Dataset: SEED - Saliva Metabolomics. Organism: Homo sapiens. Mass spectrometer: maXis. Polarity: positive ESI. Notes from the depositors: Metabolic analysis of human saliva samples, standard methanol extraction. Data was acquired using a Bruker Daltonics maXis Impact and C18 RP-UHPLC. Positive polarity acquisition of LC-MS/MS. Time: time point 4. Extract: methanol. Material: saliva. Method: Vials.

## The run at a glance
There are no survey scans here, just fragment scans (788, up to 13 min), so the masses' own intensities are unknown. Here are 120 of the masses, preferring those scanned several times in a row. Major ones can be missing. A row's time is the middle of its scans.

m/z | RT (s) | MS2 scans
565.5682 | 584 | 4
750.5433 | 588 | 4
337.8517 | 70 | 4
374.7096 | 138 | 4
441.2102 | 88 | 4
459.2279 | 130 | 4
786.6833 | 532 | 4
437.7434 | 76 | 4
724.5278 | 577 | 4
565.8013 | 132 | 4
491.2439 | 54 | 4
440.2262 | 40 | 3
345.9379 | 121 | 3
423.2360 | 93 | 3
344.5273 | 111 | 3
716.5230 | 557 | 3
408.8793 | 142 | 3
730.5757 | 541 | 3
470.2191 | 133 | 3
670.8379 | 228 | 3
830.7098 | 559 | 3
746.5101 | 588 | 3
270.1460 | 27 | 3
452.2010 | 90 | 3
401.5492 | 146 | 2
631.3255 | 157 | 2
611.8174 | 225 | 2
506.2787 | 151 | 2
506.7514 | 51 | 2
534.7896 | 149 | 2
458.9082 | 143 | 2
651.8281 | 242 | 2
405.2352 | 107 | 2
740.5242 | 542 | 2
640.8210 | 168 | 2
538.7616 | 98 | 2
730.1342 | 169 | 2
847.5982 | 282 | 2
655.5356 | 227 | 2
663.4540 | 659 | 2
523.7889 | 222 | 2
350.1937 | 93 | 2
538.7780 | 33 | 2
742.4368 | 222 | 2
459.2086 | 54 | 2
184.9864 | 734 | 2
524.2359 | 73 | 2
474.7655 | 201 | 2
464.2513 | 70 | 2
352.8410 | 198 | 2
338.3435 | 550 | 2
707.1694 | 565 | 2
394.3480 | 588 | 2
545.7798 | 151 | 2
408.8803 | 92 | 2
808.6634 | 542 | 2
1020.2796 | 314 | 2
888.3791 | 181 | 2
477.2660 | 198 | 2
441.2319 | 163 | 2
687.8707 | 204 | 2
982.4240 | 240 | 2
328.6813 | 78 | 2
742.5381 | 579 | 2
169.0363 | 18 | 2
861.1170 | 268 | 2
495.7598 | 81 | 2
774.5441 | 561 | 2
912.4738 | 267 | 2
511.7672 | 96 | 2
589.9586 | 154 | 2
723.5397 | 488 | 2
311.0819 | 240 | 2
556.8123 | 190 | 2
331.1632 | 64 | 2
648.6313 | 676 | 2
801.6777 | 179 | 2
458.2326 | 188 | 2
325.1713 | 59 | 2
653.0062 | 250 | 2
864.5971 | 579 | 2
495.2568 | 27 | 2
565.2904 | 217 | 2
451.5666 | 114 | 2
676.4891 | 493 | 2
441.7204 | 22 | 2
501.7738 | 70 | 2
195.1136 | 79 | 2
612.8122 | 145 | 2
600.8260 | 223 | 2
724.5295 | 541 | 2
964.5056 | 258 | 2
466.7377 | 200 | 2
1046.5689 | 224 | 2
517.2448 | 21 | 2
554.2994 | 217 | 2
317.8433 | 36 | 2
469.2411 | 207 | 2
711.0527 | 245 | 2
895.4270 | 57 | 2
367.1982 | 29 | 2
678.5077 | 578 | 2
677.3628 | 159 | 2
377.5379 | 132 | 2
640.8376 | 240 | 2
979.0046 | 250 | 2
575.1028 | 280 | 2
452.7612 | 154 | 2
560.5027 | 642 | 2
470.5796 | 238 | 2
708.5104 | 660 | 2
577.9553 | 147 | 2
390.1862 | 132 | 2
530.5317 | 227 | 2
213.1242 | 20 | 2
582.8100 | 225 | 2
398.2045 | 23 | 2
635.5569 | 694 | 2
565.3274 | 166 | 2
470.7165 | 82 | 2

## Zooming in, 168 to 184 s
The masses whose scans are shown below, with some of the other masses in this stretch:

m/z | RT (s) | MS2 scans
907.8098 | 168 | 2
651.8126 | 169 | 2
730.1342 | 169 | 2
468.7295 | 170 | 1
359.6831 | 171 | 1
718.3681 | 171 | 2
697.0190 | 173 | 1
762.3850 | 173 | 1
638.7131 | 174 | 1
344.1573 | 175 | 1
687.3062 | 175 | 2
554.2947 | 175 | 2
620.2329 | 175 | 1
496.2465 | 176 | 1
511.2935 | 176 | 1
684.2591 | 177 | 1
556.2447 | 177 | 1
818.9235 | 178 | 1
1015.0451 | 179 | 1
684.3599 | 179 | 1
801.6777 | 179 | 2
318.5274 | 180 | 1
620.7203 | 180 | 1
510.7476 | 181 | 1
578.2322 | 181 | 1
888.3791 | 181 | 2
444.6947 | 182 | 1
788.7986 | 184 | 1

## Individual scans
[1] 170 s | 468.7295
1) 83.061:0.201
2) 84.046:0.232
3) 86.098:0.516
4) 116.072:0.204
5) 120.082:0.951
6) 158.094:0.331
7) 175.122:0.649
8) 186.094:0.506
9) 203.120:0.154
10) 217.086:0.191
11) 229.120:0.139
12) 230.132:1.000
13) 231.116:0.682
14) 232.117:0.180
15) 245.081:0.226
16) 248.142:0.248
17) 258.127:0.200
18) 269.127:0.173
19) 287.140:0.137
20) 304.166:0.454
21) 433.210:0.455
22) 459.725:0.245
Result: Low-mass fragments fit 120.082 C8H10N+, 116.072 C5H10NO2+, 86.098 C5H12N+, 84.046 C4H6NO+, 83.061 C4H7N2+. No formula scored well. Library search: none.

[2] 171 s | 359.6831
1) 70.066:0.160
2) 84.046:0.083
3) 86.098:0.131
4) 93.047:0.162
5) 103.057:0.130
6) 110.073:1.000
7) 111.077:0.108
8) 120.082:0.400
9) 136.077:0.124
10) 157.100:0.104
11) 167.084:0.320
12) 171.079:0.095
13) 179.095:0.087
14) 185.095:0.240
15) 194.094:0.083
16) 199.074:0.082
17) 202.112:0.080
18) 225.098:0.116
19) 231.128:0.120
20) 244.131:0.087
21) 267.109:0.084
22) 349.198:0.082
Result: Low-mass fragments fit 136.077 C8H10NO+, 120.082 C8H10N+, 70.066 C4H8N+. No formula scored well. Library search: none.

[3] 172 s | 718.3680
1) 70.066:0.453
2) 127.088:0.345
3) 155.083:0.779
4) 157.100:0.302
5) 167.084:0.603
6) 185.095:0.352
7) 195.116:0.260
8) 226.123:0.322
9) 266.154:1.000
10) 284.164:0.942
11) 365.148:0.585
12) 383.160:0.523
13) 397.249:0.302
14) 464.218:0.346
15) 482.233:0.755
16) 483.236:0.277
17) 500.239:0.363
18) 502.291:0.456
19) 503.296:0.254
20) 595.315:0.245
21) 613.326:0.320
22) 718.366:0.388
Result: Tentative composition C30H52N7O13+. This scan alone may not settle the call.
Fragment ions:
  718.366 C30H52N7O13+ (precursor)
  266.154 C18H20NO+
  127.088 C6H11N2O+
  70.066 C4H8N+

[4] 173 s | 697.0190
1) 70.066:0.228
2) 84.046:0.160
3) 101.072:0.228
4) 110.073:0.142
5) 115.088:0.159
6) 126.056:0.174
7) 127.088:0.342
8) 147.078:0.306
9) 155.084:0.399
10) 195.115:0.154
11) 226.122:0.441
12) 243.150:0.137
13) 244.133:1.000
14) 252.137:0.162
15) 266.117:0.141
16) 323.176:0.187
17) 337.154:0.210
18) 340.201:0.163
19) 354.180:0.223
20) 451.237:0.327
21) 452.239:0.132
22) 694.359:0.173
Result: Low-mass fragments fit 127.088 C6H11N2O+, 115.088 C5H11N2O+, 101.072 C4H9N2O+, 84.046 C4H6NO+, 70.066 C4H8N+. No formula scored well. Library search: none.

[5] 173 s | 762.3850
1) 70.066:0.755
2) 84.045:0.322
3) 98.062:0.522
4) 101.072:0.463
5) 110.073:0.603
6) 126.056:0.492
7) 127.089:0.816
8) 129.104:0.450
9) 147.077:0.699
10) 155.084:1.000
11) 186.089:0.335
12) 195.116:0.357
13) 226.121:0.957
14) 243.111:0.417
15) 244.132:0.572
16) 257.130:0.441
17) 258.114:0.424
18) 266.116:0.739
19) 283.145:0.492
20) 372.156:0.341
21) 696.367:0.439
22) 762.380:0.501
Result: Low-mass fragments fit 126.056 C6H8NO2+, 101.072 C4H9N2O+, 84.045 C4H6NO+, 70.066 C4H8N+. No formula scored well. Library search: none.

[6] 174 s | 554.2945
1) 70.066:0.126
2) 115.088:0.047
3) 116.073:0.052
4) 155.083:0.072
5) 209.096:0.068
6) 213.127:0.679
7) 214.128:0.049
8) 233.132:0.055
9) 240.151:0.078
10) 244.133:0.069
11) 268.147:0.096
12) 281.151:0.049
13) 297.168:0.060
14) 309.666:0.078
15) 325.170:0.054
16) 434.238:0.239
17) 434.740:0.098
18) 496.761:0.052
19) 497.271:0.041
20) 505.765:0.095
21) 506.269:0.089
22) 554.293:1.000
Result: Low-mass fragments fit 115.088 C5H11N2O+, 70.066 C4H8N+. No formula scored well. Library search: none.

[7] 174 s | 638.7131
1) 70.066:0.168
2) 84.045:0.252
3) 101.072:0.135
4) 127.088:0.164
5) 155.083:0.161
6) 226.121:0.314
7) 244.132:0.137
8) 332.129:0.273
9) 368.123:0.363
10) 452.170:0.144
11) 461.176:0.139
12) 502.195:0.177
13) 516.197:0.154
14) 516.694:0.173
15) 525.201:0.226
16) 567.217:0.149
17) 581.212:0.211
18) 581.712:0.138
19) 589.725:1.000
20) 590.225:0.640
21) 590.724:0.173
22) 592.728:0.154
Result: Low-mass fragments fit 127.088 C6H11N2O+, 101.072 C4H9N2O+, 84.045 C4H6NO+, 70.066 C4H8N+. No formula scored well. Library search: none.

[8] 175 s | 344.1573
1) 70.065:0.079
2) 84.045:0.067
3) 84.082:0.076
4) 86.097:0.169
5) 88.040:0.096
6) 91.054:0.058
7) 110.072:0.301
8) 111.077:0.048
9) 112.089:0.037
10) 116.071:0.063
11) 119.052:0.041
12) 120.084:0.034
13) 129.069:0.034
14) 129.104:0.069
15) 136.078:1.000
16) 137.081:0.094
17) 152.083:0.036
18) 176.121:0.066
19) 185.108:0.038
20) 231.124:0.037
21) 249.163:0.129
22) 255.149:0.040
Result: Low-mass fragments fit 129.104 C6H13N2O+, 116.071 C5H10NO2+, 88.040 C3H6NO2+, 86.097 C5H12N+, 84.082 C5H10N+, 84.045 C4H6NO+, 70.065 C4H8N+. No formula scored well. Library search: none.

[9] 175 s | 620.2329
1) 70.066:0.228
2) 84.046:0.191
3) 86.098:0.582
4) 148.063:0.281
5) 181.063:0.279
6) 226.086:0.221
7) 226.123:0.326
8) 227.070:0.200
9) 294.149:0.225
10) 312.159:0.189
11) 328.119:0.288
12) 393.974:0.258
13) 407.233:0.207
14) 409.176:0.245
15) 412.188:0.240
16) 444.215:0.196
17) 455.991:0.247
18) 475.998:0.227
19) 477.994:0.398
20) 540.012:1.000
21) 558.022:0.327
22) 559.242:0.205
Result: Low-mass fragments fit 86.098 C5H12N+, 84.046 C4H6NO+, 70.066 C4H8N+. No formula scored well. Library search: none.

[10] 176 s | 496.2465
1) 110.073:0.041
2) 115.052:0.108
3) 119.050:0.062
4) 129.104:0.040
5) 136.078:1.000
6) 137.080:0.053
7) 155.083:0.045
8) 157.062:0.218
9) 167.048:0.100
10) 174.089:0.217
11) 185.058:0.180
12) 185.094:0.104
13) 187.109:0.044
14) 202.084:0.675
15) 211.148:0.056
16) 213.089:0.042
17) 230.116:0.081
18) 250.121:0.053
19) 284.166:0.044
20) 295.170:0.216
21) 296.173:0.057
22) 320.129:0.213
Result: C22H34N5O8+; most likely C22H33N5O8 as [M+H]+. No structure assigned. Likely class: Polypeptides.
Fragment ions:
  320.129 C20H18NO3+
  284.166 C18H22NO2+
  213.089 C9H13N2O4+
  211.148 C16H19+
  187.109 C8H15N2O3+
  157.062 C6H9N2O3+
  129.104 C6H13N2O+
  119.050 C8H7O+
  115.052 C4H7N2O2+
Chance of each structure for C22H33N5O8 [M+H]+:
  CCC(C)C(NC(=O)C(Cc1ccc(O)cc1)NC(=O)C(CC(N)=O)NC(=O)C(N)CO)C(=O)O (in silico): 0.07
  CC(C)CC(NC(=O)C(Cc1ccc(O)cc1)NC(=O)C(CC(N)=O)NC(=O)C(N)CO)C(=O)O (in silico): 0.06
  not listed: 0.87

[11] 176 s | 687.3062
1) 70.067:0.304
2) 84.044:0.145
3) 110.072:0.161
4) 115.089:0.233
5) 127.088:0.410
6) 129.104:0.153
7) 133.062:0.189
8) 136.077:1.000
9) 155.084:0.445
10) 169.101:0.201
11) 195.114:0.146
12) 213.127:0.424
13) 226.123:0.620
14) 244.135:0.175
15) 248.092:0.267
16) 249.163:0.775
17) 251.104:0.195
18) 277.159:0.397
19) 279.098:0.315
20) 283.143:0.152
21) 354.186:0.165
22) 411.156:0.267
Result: C32H43N6O11+; most likely C32H42N6O11 as [M+H]+. No structure assigned. This scan alone may not settle the call.
Fragment ions:
  411.156 C22H23N2O6+
  277.159 C20H21O+
  249.163 C19H21+
  244.135 C15H18NO2+
  213.127 C15H17O+
  195.114 C10H15N2O2+
  169.101 C13H13+
  136.077 C8H10NO+
  133.062 C4H9N2O3+
  129.104 C6H13N2O+
  127.088 C6H11N2O+
  110.072 C5H8N3+
  84.044 C4H6NO+
  70.067 C4H8N+

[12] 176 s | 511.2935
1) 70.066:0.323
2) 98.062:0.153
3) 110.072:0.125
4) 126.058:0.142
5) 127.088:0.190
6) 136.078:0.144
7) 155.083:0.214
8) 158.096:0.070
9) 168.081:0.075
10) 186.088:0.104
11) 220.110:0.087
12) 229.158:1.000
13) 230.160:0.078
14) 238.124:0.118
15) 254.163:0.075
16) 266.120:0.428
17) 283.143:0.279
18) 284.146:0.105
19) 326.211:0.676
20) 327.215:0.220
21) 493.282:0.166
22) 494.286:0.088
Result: C23H39N6O7+; most likely C23H38N6O7 as [M+H]+. No structure assigned. Likely class: Polypeptides.
Fragment ions:
  493.282 C23H37N6O6+
  266.120 C17H16NO2+
  254.163 C11H20N5O2+
  238.124 C16H16NO+
  186.088 C7H12N3O3+
  168.081 C12H10N+
  158.096 C11H12N+
  127.088 C6H11N2O+
  110.072 C5H8N3+
  70.066 C4H8N+

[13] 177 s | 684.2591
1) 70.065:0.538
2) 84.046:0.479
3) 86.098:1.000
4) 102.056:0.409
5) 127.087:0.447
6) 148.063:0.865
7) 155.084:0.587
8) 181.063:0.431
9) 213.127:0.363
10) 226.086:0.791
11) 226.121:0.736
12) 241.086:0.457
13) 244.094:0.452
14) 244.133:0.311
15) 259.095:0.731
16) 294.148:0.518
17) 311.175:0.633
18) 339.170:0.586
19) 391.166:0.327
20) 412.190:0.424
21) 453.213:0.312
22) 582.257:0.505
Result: Low-mass fragments fit 102.056 C4H8NO2+, 86.098 C5H12N+, 84.046 C4H6NO+, 70.065 C4H8N+. No formula scored well. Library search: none.

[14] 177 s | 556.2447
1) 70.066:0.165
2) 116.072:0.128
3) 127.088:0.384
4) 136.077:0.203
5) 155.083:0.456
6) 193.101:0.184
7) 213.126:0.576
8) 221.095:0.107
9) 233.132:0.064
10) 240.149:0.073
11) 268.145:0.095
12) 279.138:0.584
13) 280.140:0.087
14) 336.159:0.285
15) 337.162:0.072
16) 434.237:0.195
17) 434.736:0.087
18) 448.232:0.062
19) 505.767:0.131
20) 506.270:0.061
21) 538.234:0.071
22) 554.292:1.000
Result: C27H34N5O8+; most likely C27H33N5O8 as [M+H]+. No structure assigned. Likely class: Polypeptides.
Fragment ions:
  538.234 C27H32N5O7+
  279.138 C19H19O2+
  268.145 C16H18N3O+
  240.149 C15H18N3+
  233.132 C18H17+
  213.126 C10H17N2O3+
  193.101 C15H13+
  136.077 C8H10NO+
  127.088 C6H11N2O+
  116.072 C5H10NO2+
  70.066 C4H8N+
Chance of each structure for C27H33N5O8 [M+H]+:
  NCC(=O)NC(Cc1ccc(O)cc1)C(=O)NCC(=O)N1CCCC1C(=O)NC(Cc1ccc(O)cc1)C(=O)O (in silico): 0.21
  not listed: 0.79

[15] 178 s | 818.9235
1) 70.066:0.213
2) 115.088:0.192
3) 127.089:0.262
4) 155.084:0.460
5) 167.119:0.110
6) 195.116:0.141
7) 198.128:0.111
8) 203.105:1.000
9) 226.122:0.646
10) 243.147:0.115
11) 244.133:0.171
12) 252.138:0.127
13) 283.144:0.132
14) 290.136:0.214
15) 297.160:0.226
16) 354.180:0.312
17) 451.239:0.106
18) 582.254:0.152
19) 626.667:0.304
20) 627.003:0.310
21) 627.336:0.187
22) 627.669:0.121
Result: Low-mass fragments fit 115.088 C5H11N2O+, 70.066 C4H8N+. No formula scored well. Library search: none.

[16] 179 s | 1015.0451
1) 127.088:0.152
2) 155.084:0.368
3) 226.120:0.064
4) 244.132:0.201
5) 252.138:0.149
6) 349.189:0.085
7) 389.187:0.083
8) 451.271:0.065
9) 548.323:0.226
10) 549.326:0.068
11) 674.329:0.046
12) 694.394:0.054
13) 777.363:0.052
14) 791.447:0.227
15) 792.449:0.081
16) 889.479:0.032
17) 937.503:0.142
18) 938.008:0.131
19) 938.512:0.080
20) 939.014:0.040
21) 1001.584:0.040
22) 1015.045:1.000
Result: Low-mass fragments fit 127.088 C6H11N2O+. No formula scored well. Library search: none.

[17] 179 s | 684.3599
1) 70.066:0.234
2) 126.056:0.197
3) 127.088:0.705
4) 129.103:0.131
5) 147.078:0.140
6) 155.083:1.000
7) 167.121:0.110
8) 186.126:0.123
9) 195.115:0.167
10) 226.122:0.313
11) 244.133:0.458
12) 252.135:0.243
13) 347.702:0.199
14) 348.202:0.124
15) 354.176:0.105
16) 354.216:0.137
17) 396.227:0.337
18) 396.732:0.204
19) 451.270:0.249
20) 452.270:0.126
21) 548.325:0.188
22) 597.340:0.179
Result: Low-mass fragments fit 70.066 C4H8N+. No formula scored well. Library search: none.

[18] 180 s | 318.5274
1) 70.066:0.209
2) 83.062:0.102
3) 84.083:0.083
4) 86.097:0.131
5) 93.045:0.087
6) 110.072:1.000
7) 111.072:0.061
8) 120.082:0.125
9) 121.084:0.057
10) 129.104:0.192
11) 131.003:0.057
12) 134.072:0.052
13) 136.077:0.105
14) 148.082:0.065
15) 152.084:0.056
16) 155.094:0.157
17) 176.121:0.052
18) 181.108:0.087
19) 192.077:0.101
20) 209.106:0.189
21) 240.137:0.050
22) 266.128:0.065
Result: Low-mass fragments fit 86.097 C5H12N+, 83.062 C4H7N2+, 70.066 C4H8N+. No formula scored well. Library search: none.

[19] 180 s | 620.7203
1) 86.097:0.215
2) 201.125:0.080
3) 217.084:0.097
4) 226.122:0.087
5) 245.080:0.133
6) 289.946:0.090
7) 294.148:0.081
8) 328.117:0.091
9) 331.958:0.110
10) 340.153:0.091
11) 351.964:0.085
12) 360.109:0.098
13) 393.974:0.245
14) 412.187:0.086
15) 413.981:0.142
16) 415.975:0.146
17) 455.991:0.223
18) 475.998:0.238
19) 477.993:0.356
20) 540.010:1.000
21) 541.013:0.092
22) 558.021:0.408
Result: Reads as inorganic or metal-containing ion. This scan alone may not settle the call.

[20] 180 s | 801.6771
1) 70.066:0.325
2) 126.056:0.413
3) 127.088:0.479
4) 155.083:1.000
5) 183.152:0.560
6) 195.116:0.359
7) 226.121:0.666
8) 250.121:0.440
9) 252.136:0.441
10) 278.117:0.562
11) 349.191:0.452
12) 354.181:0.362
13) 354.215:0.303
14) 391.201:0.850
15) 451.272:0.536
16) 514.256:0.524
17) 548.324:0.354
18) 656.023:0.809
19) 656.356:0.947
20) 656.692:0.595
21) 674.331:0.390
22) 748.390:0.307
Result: Low-mass fragments fit 127.088 C6H11N2O+, 126.056 C6H8NO2+, 70.066 C4H8N+. No formula scored well. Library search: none.

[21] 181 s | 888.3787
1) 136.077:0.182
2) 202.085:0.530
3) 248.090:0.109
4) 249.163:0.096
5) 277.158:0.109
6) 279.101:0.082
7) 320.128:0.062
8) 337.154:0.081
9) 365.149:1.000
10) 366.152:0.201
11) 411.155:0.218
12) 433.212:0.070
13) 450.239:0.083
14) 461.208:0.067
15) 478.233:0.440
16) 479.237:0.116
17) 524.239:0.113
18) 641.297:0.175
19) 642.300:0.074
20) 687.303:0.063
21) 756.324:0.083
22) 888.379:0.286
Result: C39H54N9O15+; most likely C39H53N9O15 as [M+H]+. No structure assigned.
Fragment ions:
  888.379 C39H54N9O15+ (precursor)
  136.077 C8H10NO+
Chance of each structure for C39H53N9O15 [M+H]+:
  CC(C)CC(NC(=O)C(Cc1ccc(O)cc1)NC(=O)C(CC(N)=O)NC(=O)C(N)CO)C(=O)NC(Cc1ccc(O)cc1)C(=O)NC(CC(=O)O)C(=O)NC(CC(N)=O)C(=O)O (in silico): 0.15
  not listed: 0.85

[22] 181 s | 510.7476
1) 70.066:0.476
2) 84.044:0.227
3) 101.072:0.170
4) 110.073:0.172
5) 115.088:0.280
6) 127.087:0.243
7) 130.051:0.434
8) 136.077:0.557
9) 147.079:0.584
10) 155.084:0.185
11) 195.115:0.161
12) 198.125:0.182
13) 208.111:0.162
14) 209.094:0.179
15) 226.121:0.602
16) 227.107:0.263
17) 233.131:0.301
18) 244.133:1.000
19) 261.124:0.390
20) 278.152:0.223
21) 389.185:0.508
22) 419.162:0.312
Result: Low-mass fragments fit 115.088 C5H11N2O+, 101.072 C4H9N2O+, 70.066 C4H8N+. No formula scored well. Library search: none.

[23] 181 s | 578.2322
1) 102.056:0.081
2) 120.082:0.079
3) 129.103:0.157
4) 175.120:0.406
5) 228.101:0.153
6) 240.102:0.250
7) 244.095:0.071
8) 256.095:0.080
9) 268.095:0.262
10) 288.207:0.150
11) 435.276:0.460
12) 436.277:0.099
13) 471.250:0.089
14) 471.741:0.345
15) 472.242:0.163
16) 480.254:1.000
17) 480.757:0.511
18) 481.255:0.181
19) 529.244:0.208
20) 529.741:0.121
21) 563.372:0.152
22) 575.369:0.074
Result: Precursor loses H3PO4 to 480.254. Low-mass fragments fit 102.056 C4H8NO2+. No formula scored well. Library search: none.

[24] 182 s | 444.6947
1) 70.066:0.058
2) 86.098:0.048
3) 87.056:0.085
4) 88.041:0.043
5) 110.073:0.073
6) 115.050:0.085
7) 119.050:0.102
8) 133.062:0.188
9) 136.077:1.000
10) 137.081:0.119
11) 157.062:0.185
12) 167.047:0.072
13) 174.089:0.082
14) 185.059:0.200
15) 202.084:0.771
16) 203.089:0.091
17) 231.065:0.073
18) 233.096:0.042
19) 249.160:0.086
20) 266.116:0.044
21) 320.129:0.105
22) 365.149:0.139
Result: Low-mass fragments fit 136.077 C8H10NO+, 87.056 C3H7N2O+, 70.066 C4H8N+. No formula scored well. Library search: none.

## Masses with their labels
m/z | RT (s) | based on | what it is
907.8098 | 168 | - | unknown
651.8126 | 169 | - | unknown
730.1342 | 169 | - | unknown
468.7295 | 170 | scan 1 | unknown
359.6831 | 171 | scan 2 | unknown
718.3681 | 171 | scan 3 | tentatively C30H52N7O13+
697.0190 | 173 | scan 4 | unknown
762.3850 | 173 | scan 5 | unknown
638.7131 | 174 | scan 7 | unknown
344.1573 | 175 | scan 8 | unknown
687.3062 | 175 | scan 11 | probably C32H42N6O11 [M+H]+
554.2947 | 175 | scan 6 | unknown
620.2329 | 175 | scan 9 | unknown
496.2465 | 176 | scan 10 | probably C22H33N5O8 [M+H]+
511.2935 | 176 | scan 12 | probably C23H38N6O7 [M+H]+
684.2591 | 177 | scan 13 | unknown
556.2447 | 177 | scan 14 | probably C27H33N5O8 [M+H]+
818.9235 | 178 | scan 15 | unknown
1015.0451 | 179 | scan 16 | unknown
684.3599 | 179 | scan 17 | unknown
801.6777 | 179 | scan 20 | unknown
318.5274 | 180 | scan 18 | unknown
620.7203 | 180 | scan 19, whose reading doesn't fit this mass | unknown
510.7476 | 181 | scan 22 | unknown
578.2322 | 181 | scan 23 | unknown
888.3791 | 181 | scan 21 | probably C39H53N9O15 [M+H]+
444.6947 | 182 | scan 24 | unknown
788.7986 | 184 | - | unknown